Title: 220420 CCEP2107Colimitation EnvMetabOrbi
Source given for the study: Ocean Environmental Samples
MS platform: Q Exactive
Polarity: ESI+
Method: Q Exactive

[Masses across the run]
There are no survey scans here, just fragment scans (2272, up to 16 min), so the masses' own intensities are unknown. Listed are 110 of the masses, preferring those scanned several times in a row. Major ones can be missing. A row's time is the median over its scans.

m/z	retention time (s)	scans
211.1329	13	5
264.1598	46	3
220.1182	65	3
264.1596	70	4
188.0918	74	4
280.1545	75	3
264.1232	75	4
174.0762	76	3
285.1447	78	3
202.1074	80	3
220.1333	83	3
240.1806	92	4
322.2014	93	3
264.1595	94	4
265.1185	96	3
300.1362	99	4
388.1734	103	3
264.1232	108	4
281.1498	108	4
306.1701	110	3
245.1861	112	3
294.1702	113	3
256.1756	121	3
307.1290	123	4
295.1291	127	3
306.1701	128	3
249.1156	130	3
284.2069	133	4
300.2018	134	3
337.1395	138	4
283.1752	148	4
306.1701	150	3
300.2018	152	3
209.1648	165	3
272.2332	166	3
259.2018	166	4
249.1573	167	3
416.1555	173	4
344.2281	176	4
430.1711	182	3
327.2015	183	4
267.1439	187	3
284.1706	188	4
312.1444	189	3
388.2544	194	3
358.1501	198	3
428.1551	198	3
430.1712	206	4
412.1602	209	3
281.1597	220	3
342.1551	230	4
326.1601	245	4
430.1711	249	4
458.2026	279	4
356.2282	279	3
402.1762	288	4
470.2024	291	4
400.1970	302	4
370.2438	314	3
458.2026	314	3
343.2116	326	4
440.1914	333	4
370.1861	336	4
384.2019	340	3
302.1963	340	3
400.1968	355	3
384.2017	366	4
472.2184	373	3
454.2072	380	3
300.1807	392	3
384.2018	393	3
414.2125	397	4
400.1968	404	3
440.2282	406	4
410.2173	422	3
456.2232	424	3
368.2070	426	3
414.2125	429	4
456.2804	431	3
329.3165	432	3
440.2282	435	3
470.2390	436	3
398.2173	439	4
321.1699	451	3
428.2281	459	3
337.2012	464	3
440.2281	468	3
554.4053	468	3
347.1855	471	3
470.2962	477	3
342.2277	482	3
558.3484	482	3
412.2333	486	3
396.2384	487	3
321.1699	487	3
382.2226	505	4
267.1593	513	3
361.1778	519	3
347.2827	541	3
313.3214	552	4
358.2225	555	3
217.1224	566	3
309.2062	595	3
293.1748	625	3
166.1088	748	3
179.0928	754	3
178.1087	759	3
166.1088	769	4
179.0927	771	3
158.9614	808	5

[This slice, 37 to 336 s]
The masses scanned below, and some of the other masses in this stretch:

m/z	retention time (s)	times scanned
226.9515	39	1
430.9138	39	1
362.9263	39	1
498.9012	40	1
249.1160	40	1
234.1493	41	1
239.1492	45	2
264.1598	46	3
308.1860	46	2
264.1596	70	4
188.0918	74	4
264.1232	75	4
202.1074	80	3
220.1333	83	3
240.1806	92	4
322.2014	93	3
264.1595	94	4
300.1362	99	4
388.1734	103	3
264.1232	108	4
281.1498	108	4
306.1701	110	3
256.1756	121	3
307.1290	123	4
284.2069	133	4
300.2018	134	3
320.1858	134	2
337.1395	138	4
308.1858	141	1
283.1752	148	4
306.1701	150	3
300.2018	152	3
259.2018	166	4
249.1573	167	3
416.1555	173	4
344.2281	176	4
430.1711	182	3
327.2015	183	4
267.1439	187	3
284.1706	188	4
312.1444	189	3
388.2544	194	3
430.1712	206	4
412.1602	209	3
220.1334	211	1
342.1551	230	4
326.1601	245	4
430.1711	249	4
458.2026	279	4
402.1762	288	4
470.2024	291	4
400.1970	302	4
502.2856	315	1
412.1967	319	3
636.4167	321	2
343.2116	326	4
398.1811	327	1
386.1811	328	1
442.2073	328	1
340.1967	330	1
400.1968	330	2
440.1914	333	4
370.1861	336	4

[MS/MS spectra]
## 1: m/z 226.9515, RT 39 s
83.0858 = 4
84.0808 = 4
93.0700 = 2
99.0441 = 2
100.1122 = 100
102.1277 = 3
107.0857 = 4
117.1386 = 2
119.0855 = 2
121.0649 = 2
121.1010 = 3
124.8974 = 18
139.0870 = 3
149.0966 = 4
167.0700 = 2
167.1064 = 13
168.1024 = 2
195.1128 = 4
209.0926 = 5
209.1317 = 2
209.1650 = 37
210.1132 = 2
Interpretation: Likely salt cluster ion. This scan alone may not settle the call.

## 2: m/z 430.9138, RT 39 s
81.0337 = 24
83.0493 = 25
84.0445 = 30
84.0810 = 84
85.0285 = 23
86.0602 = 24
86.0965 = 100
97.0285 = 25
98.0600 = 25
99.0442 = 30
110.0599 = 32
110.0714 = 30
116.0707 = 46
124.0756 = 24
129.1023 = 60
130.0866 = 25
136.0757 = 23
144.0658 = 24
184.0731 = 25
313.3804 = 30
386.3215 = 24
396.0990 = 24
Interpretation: Likely salt cluster ion. This scan alone may not settle the call.

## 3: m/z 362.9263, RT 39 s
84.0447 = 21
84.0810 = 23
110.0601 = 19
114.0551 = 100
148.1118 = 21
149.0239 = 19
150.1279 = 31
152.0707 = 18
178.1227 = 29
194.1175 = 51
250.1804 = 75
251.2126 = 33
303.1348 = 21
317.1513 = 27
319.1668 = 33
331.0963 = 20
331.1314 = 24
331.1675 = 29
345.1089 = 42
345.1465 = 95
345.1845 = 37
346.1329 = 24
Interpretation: Likely salt cluster ion. This scan alone may not settle the call.

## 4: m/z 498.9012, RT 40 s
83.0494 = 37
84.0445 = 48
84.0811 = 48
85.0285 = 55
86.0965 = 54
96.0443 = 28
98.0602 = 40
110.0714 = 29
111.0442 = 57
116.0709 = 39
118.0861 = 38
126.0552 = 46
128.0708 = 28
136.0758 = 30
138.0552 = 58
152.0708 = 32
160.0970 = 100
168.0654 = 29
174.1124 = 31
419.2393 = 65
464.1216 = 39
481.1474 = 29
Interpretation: Likely salt cluster ion. This scan alone may not settle the call.

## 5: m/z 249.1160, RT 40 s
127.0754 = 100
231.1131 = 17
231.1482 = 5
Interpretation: Small ions: 127.0754 C7H11O2+. Formula candidates: C11H21O4S+ 0.14. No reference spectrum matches.

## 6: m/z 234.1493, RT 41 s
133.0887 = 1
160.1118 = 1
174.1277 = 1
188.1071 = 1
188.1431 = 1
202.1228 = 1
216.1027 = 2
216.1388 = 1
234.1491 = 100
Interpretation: Composition C14H20NO2+; not identified further.
Peak formulas, by exact mass: m/z 160.1118 C11H14N+ (loss of C3H6O2); m/z 174.1277 C12H16N+ (loss of C2H4O2); m/z 188.1071 C12H14NO+ (loss of C2H6O); m/z 188.1431 C13H18N+ (loss of CH2O2); m/z 202.1228 C13H16NO+ (loss of CH4O); m/z 216.1388 C14H18NO+ (loss of H2O); m/z 234.1491 precursor

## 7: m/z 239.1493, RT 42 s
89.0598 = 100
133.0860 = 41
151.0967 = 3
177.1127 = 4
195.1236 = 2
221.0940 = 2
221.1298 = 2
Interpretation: Likely pentaethylene glycol, OCCOCCOCCOCCOCCO (C10H22O6, [M+H]+). Class: Organooxygen compounds.
Candidates for C10H22O6 [M+H]+, with the chance of each: 85% pentaethylene glycol, OCCOCCOCCOCCOCCO; 15% none of these
Peak formulas, by exact mass: m/z 89.0598 C4H9O2+ (loss of C6H14O4); m/z 133.0860 C6H13O3+ (loss of C4H10O3)

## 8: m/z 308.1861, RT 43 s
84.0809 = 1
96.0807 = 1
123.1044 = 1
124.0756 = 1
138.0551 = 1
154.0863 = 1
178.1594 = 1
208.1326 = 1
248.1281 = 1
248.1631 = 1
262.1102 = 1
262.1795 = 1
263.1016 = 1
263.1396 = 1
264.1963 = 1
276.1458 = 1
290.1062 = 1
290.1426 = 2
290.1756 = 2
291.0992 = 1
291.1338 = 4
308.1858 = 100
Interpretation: Composition C17H26NO4+; not identified further. This scan alone may not settle the call.

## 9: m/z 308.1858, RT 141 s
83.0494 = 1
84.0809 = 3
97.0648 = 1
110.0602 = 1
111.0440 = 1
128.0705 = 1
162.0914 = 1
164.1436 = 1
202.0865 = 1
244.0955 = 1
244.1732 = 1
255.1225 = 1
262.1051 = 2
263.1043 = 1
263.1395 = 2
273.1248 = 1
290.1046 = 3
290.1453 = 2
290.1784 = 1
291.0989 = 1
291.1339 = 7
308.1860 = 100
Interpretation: Ion formula probably C17H26NO4+. This scan alone may not settle the call.

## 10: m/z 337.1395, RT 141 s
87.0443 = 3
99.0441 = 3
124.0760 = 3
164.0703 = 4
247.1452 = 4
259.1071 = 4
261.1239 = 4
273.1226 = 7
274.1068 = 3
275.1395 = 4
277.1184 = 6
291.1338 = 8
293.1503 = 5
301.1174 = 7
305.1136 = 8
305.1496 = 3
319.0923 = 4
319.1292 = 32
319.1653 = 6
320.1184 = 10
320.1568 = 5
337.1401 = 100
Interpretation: Likely formula C16H20N2O6 ([M+H]+, ion C16H21N2O6+).
Peak formulas, by exact mass: m/z 87.0443 C4H7O2+; m/z 99.0441 C5H7O2+; m/z 124.0760 C7H10NO+; m/z 164.0703 C9H10NO2+ (loss of C7H11NO4); m/z 247.1452 C14H19N2O2+ (loss of C2H2O4); m/z 259.1071 C14H15N2O3+ (loss of C2H6O3); m/z 261.1239 C14H17N2O3+ (loss of C2H4O3); m/z 274.1068 C15H16NO4+ (loss of CH5NO2); m/z 275.1395 C15H19N2O3+ (loss of CH2O3); m/z 277.1184 C14H17N2O4+ (loss of C2H4O2); m/z 291.1338 C15H19N2O4+ (loss of CH2O2); m/z 293.1503 C15H21N2O4+ (loss of CO2); m/z 305.1136 C15H17N2O5+ (loss of CH4O); m/z 319.1292 C16H19N2O5+ (loss of H2O); m/z 337.1401 precursor

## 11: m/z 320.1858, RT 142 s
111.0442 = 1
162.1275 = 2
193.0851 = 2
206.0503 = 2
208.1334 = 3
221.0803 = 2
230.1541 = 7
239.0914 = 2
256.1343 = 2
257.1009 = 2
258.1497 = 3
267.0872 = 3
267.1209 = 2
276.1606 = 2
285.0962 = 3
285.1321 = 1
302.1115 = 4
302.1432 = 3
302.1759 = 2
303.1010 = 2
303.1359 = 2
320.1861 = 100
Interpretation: Ion formula probably C18H26NO4+.
Peak formulas, by exact mass: m/z 111.0442 C6H7O2+; m/z 162.1275 C11H16N+ (loss of C7H10O4); m/z 193.0851 C11H13O3+ (loss of C7H13NO); m/z 208.1334 C12H18NO2+ (loss of C6H8O2); m/z 221.0803 C12H13O4+ (loss of C6H13N); m/z 230.1541 C15H20NO+ (loss of C3H6O3); m/z 256.1343 C16H18NO2+; m/z 258.1497 C16H20NO2+ (loss of C2H6O2); m/z 276.1606 C16H22NO3+ (loss of C2H4O); m/z 302.1759 C18H24NO3+ (loss of H2O); m/z 320.1861 precursor

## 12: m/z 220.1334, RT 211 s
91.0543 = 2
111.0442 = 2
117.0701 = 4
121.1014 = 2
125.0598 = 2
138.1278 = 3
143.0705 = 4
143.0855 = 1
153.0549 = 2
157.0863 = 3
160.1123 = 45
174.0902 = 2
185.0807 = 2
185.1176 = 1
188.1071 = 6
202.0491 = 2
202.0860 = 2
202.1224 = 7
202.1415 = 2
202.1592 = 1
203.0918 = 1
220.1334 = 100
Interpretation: Likely formula C13H17NO2 ([M+H]+, ion C13H18NO2+).
Peak formulas, by exact mass: m/z 91.0543 C7H7+ (loss of C6H11NO2); m/z 117.0701 C9H9+ (loss of C4H9NO2); m/z 125.0598 C7H9O2+ (loss of C6H9N); m/z 138.1278 C9H16N+ (loss of C4H2O2); m/z 160.1123 C11H14N+ (loss of C2H4O2); m/z 188.1071 C12H14NO+ (loss of CH4O); m/z 202.1224 C13H16NO+ (loss of H2O); m/z 220.1334 precursor

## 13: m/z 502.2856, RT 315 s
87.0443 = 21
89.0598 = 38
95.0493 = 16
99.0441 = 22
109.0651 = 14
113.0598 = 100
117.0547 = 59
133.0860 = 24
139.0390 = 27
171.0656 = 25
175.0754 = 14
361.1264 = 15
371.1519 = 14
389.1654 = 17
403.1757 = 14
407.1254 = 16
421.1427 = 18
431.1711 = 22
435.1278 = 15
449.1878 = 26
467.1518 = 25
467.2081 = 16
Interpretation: Likely formula C21H40O12 ([M+NH4]+, ion C21H44NO12+). This scan alone may not settle the call.
Peak formulas, by exact mass: m/z 87.0443 C4H7O2+; m/z 89.0598 C4H9O2+; m/z 95.0493 C6H7O+; m/z 99.0441 C5H7O2+; m/z 109.0651 C7H9O+; m/z 113.0598 C6H9O2+; m/z 117.0547 C5H9O3+; m/z 133.0860 C6H13O3+; m/z 139.0390 C7H7O3+; m/z 171.0656 C8H11O4+; m/z 175.0754 C11H11O2+; m/z 389.1654 C14H29O12+ (loss of C7H15N)

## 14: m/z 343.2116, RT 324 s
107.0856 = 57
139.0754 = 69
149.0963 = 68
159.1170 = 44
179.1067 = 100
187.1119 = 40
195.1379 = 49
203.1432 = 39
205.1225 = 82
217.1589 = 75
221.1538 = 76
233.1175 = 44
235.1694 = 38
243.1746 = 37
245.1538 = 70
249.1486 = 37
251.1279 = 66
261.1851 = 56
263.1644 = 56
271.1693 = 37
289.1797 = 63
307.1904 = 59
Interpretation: Likely formula C18H30O6 ([M+H]+, ion C18H31O6+).
Peak formulas, by exact mass: m/z 107.0856 C8H11+; m/z 139.0754 C8H11O2+; m/z 149.0963 C10H13O+ (loss of C8H18O5); m/z 159.1170 C12H15+; m/z 179.1067 C11H15O2+ (loss of C7H16O4); m/z 187.1119 C13H15O+; m/z 195.1379 C12H19O2+ (loss of C6H12O4); m/z 217.1589 C15H21O+; m/z 221.1538 C14H21O2+ (loss of C4H10O4); m/z 235.1694 C15H23O2+ (loss of C3H8O4); m/z 243.1746 C17H23O+; m/z 245.1538 C16H21O2+; m/z 249.1486 C15H21O3+; m/z 261.1851 C17H25O2+; m/z 263.1644 C16H23O3+; m/z 271.1693 C18H23O2+; m/z 289.1797 C18H25O3+ (loss of 3 H2O); m/z 307.1904 C18H27O4+ (loss of 2 H2O)

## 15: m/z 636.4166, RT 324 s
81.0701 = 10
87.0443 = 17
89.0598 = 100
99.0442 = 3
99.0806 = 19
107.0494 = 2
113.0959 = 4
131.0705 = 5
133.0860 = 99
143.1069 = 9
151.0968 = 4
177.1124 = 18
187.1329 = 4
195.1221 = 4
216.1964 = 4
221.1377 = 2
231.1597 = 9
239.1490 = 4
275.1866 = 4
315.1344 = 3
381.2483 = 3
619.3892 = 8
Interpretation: Likely formula C28H58O14 ([M+NH4]+, ion C28H62NO14+).
Peak formulas, by exact mass: m/z 81.0701 C6H9+; m/z 87.0443 C4H7O2+; m/z 89.0598 C4H9O2+; m/z 99.0806 C6H11O+; m/z 131.0705 C6H11O3+; m/z 133.0860 C6H13O3+; m/z 143.1069 C8H15O2+; m/z 151.0968 C6H15O4+; m/z 177.1124 C8H17O4+; m/z 187.1329 C10H19O3+; m/z 195.1221 C8H19O5+; m/z 216.1964 C12H26NO2+; m/z 231.1597 C12H23O4+; m/z 239.1490 C10H23O6+; m/z 619.3892 C28H59O14+ (loss of NH3)

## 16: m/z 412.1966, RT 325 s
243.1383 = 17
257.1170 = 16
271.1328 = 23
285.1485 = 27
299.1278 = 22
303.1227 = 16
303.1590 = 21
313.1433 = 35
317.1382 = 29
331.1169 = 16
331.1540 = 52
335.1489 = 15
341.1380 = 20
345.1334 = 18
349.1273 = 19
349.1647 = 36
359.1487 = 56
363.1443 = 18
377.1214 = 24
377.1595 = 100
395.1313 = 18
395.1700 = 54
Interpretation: Likely formula C20H26O8 ([M+NH4]+, ion C20H30NO8+).
Peak formulas, by exact mass: m/z 243.1383 C16H19O2+ (loss of C4H11NO6); m/z 271.1328 C17H19O3+; m/z 285.1485 C18H21O3+; m/z 299.1278 C18H19O4+; m/z 303.1227 C17H19O5+; m/z 303.1590 C18H23O4+ (loss of C2H7NO4); m/z 313.1433 C19H21O4+; m/z 317.1382 C18H21O5+; m/z 331.1540 C19H23O5+; m/z 335.1489 C18H23O6+ (loss of C2H7NO2); m/z 341.1380 C20H21O5+; m/z 345.1334 C19H21O6+; m/z 349.1647 C19H25O6+ (loss of CH5NO2); m/z 359.1487 C20H23O6+ (loss of 2 H2O + NH3); m/z 363.1443 C19H23O7+; m/z 377.1595 C20H25O7+ (loss of H2O + NH3); m/z 395.1700 C20H27O8+ (loss of NH3)

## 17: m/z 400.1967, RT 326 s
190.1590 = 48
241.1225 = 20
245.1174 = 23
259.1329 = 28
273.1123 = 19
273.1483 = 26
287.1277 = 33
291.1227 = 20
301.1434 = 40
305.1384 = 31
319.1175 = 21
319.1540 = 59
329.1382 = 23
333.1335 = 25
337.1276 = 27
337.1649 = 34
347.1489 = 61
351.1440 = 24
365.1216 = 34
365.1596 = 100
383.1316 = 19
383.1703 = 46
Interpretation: Composition C19H30NO8+; not identified further.
Peak formulas, by exact mass: m/z 190.1590 C13H20N+; m/z 241.1225 C16H17O2+; m/z 259.1329 C16H19O3+; m/z 273.1123 C16H17O4+; m/z 273.1483 C17H21O3+; m/z 287.1277 C17H19O4+; m/z 291.1227 C16H19O5+; m/z 301.1434 C18H21O4+; m/z 305.1384 C17H21O5+; m/z 319.1175 C17H19O6+; m/z 319.1540 C18H23O5+; m/z 329.1382 C19H21O5+; m/z 333.1335 C18H21O6+; m/z 337.1276 C17H21O7+; m/z 337.1649 C18H25O6+ (loss of CH5NO2); m/z 347.1489 C19H23O6+ (loss of 2 H2O + NH3); m/z 351.1440 C18H23O7+; m/z 365.1596 C19H25O7+ (loss of H2O + NH3); m/z 383.1703 C19H27O8+ (loss of NH3)

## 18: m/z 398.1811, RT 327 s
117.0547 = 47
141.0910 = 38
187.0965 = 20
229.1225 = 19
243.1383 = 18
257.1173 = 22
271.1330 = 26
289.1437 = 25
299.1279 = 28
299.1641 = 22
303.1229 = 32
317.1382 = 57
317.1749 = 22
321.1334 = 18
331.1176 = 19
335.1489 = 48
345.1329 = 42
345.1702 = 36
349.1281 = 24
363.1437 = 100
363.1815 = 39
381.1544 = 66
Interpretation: Likely formula C19H24O8 ([M+NH4]+, ion C19H28NO8+).
Peak formulas, by exact mass: m/z 117.0547 C5H9O3+; m/z 141.0910 C8H13O2+; m/z 187.0965 C9H15O4+; m/z 229.1225 C15H17O2+ (loss of C4H11NO6); m/z 243.1383 C16H19O2+ (loss of C3H9NO6); m/z 257.1173 C16H17O3+; m/z 271.1330 C17H19O3+; m/z 289.1437 C17H21O4+ (loss of C2H7NO4); m/z 299.1279 C18H19O4+; m/z 303.1229 C17H19O5+; m/z 317.1382 C18H21O5+; m/z 321.1334 C17H21O6+ (loss of C2H7NO2); m/z 331.1176 C18H19O6+; m/z 335.1489 C18H23O6+ (loss of CH5NO2); m/z 345.1329 C19H21O6+ (loss of 2 H2O + NH3); m/z 349.1281 C18H21O7+; m/z 363.1437 C19H23O7+ (loss of H2O + NH3); m/z 381.1544 C19H25O8+ (loss of NH3)

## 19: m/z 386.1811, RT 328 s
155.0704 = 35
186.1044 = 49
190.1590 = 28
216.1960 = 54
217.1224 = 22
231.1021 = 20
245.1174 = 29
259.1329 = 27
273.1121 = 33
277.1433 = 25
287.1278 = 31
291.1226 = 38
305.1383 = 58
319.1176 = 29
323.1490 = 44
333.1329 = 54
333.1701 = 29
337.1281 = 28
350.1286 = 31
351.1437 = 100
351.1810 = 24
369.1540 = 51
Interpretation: Composition C18H28NO8+; not identified further.
Peak formulas, by exact mass: m/z 155.0704 C8H11O3+; m/z 186.1044 C13H14O+•; m/z 190.1590 C13H20N+ (loss of C5H8O8); m/z 217.1224 C14H17O2+ (loss of C4H11NO6); m/z 245.1174 C15H17O3+; m/z 259.1329 C16H19O3+; m/z 273.1121 C16H17O4+; m/z 277.1433 C16H21O4+ (loss of C2H7NO4); m/z 287.1278 C17H19O4+; m/z 291.1226 C16H19O5+; m/z 305.1383 C17H21O5+; m/z 319.1176 C17H19O6+; m/z 323.1490 C17H23O6+ (loss of CH5NO2); m/z 333.1329 C18H21O6+ (loss of 2 H2O + NH3); m/z 337.1281 C17H21O7+; m/z 351.1437 C18H23O7+ (loss of H2O + NH3); m/z 369.1540 C18H25O8+ (loss of NH3)

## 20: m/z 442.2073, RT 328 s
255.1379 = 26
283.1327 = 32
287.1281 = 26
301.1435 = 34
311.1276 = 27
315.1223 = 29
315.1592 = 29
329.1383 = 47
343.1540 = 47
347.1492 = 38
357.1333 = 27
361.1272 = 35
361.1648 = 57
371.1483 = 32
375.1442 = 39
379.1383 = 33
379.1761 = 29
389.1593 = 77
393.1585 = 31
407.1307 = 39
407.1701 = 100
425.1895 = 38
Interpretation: Likely formula C21H28O9 ([M+NH4]+, ion C21H32NO9+).
Peak formulas, by exact mass: m/z 283.1327 C18H19O3+; m/z 301.1435 C18H21O4+; m/z 311.1276 C19H19O4+; m/z 315.1223 C18H19O5+; m/z 315.1592 C19H23O4+; m/z 329.1383 C19H21O5+; m/z 343.1540 C20H23O5+; m/z 347.1492 C19H23O6+; m/z 357.1333 C20H21O6+; m/z 361.1648 C20H25O6+; m/z 371.1483 C21H23O6+; m/z 375.1442 C20H23O7+; m/z 379.1383 C19H23O8+; m/z 379.1761 C20H27O7+ (loss of CH5NO2); m/z 389.1593 C21H25O7+ (loss of 2 H2O + NH3); m/z 407.1701 C21H27O8+ (loss of H2O + NH3)

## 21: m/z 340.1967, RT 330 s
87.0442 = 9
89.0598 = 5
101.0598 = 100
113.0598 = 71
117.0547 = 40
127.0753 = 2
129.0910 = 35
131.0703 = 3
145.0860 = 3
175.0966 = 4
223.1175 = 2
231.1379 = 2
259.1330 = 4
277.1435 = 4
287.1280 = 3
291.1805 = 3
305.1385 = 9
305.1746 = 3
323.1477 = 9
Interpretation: Likely formula C14H26O8 ([M+NH4]+, ion C14H30NO8+). This scan alone may not settle the call.
Peak formulas, by exact mass: m/z 87.0442 C4H7O2+; m/z 89.0598 C4H9O2+; m/z 101.0598 C5H9O2+; m/z 113.0598 C6H9O2+; m/z 117.0547 C5H9O3+; m/z 129.0910 C7H13O2+

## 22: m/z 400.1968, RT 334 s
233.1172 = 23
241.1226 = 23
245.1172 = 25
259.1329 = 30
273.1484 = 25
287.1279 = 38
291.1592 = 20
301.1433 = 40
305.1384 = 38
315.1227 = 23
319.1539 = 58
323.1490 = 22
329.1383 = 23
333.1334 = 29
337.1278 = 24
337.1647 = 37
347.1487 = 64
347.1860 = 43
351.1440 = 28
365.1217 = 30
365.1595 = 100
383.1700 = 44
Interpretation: Likely formula C19H26O8 ([M+NH4]+, ion C19H30NO8+).
Peak formulas, by exact mass: m/z 233.1172 C14H17O3+ (loss of C5H13NO5); m/z 241.1226 C16H17O2+; m/z 259.1329 C16H19O3+; m/z 273.1484 C17H21O3+; m/z 287.1279 C17H19O4+; m/z 291.1592 C17H23O4+ (loss of C2H7NO4); m/z 301.1433 C18H21O4+; m/z 305.1384 C17H21O5+; m/z 315.1227 C18H19O5+; m/z 319.1539 C18H23O5+; m/z 323.1490 C17H23O6+ (loss of C2H7NO2); m/z 329.1383 C19H21O5+; m/z 333.1334 C18H21O6+; m/z 337.1278 C17H21O7+; m/z 337.1647 C18H25O6+ (loss of CH5NO2); m/z 347.1487 C19H23O6+ (loss of 2 H2O + NH3); m/z 351.1440 C18H23O7+; m/z 365.1595 C19H25O7+ (loss of H2O + NH3); m/z 383.1700 C19H27O8+ (loss of NH3)

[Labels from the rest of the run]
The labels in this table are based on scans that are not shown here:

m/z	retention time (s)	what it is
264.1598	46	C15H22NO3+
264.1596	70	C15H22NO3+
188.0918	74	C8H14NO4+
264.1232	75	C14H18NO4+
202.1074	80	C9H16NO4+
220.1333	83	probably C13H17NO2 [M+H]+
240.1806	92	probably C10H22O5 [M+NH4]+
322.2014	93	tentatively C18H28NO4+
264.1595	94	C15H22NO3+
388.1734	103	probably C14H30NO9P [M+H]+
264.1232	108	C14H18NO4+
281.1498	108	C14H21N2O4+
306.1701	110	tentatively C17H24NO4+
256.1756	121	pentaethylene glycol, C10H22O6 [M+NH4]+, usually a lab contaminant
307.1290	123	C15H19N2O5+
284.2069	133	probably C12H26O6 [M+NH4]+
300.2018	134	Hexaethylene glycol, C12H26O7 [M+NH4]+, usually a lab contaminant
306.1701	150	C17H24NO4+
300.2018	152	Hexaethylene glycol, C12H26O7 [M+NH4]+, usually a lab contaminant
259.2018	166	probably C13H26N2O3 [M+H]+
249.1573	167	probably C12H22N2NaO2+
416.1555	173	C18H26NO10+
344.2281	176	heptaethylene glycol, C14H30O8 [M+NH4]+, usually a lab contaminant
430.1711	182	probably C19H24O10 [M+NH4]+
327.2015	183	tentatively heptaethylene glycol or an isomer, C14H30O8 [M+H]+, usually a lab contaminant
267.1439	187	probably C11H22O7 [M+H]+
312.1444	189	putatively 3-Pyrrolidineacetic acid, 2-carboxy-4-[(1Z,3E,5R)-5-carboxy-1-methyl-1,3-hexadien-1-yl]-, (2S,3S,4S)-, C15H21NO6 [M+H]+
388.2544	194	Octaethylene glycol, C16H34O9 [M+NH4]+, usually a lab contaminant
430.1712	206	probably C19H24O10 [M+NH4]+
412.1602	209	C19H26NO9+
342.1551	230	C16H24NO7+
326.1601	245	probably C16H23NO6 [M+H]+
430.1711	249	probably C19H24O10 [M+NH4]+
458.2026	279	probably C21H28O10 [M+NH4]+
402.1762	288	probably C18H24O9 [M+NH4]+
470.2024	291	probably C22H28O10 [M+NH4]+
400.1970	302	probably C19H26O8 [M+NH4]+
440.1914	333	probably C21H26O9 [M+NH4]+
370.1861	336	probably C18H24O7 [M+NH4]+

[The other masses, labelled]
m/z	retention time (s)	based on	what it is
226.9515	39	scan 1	probably a salt cluster ion
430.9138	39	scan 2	probably a salt cluster ion
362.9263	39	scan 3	probably a salt cluster ion
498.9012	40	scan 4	probably a salt cluster ion
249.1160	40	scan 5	no label
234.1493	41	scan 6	C14H20NO2+
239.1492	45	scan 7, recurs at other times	likely pentaethylene glycol, C10H22O6 [M+H]+, usually a lab contaminant (perhaps background, or a peak's tail)
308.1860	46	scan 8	probably C17H26NO4+
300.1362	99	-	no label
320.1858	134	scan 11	tentatively C18H26NO4+
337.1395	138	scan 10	probably C16H20N2O6 [M+H]+
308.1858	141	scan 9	tentatively C17H26NO4+
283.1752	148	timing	probably [M+H]+ of the molecule that gives 300.2018 (Hexaethylene glycol), usually a lab contaminant
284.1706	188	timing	probably [M+NH4]+ of the molecule that gives 267.1439 (C11H22O7)
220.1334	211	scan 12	probably C13H17NO2 [M+H]+
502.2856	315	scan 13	probably C21H40O12 [M+NH4]+
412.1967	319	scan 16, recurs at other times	probably C20H26O8 [M+NH4]+ (perhaps background, or a peak's tail)
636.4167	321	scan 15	probably C28H58O14 [M+NH4]+, in a PEG-type series, so probably a contaminant
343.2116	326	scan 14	probably C18H30O6 [M+H]+
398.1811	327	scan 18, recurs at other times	probably C19H24O8 [M+NH4]+ (perhaps background, or a peak's tail)
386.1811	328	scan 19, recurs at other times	C18H28NO8+ (perhaps background, or a peak's tail)
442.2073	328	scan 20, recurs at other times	probably C21H28O9 [M+NH4]+ (perhaps background, or a peak's tail)
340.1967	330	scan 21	probably C14H26O8 [M+NH4]+, in a PEG-type series, so probably a contaminant
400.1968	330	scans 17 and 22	probably C19H26O8 [M+NH4]+

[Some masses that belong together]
- At 152 s, 2 masses probably come from one molecule, Hexaethylene glycol (C12H26O7), usually a lab contaminant: 300.2018 [M+NH4]+ and 283.1752 [M+H]+.
- At 187 s, 2 masses probably come from one molecule, C11H22O7: 267.1439 [M+H]+ and 284.1706 [M+NH4]+.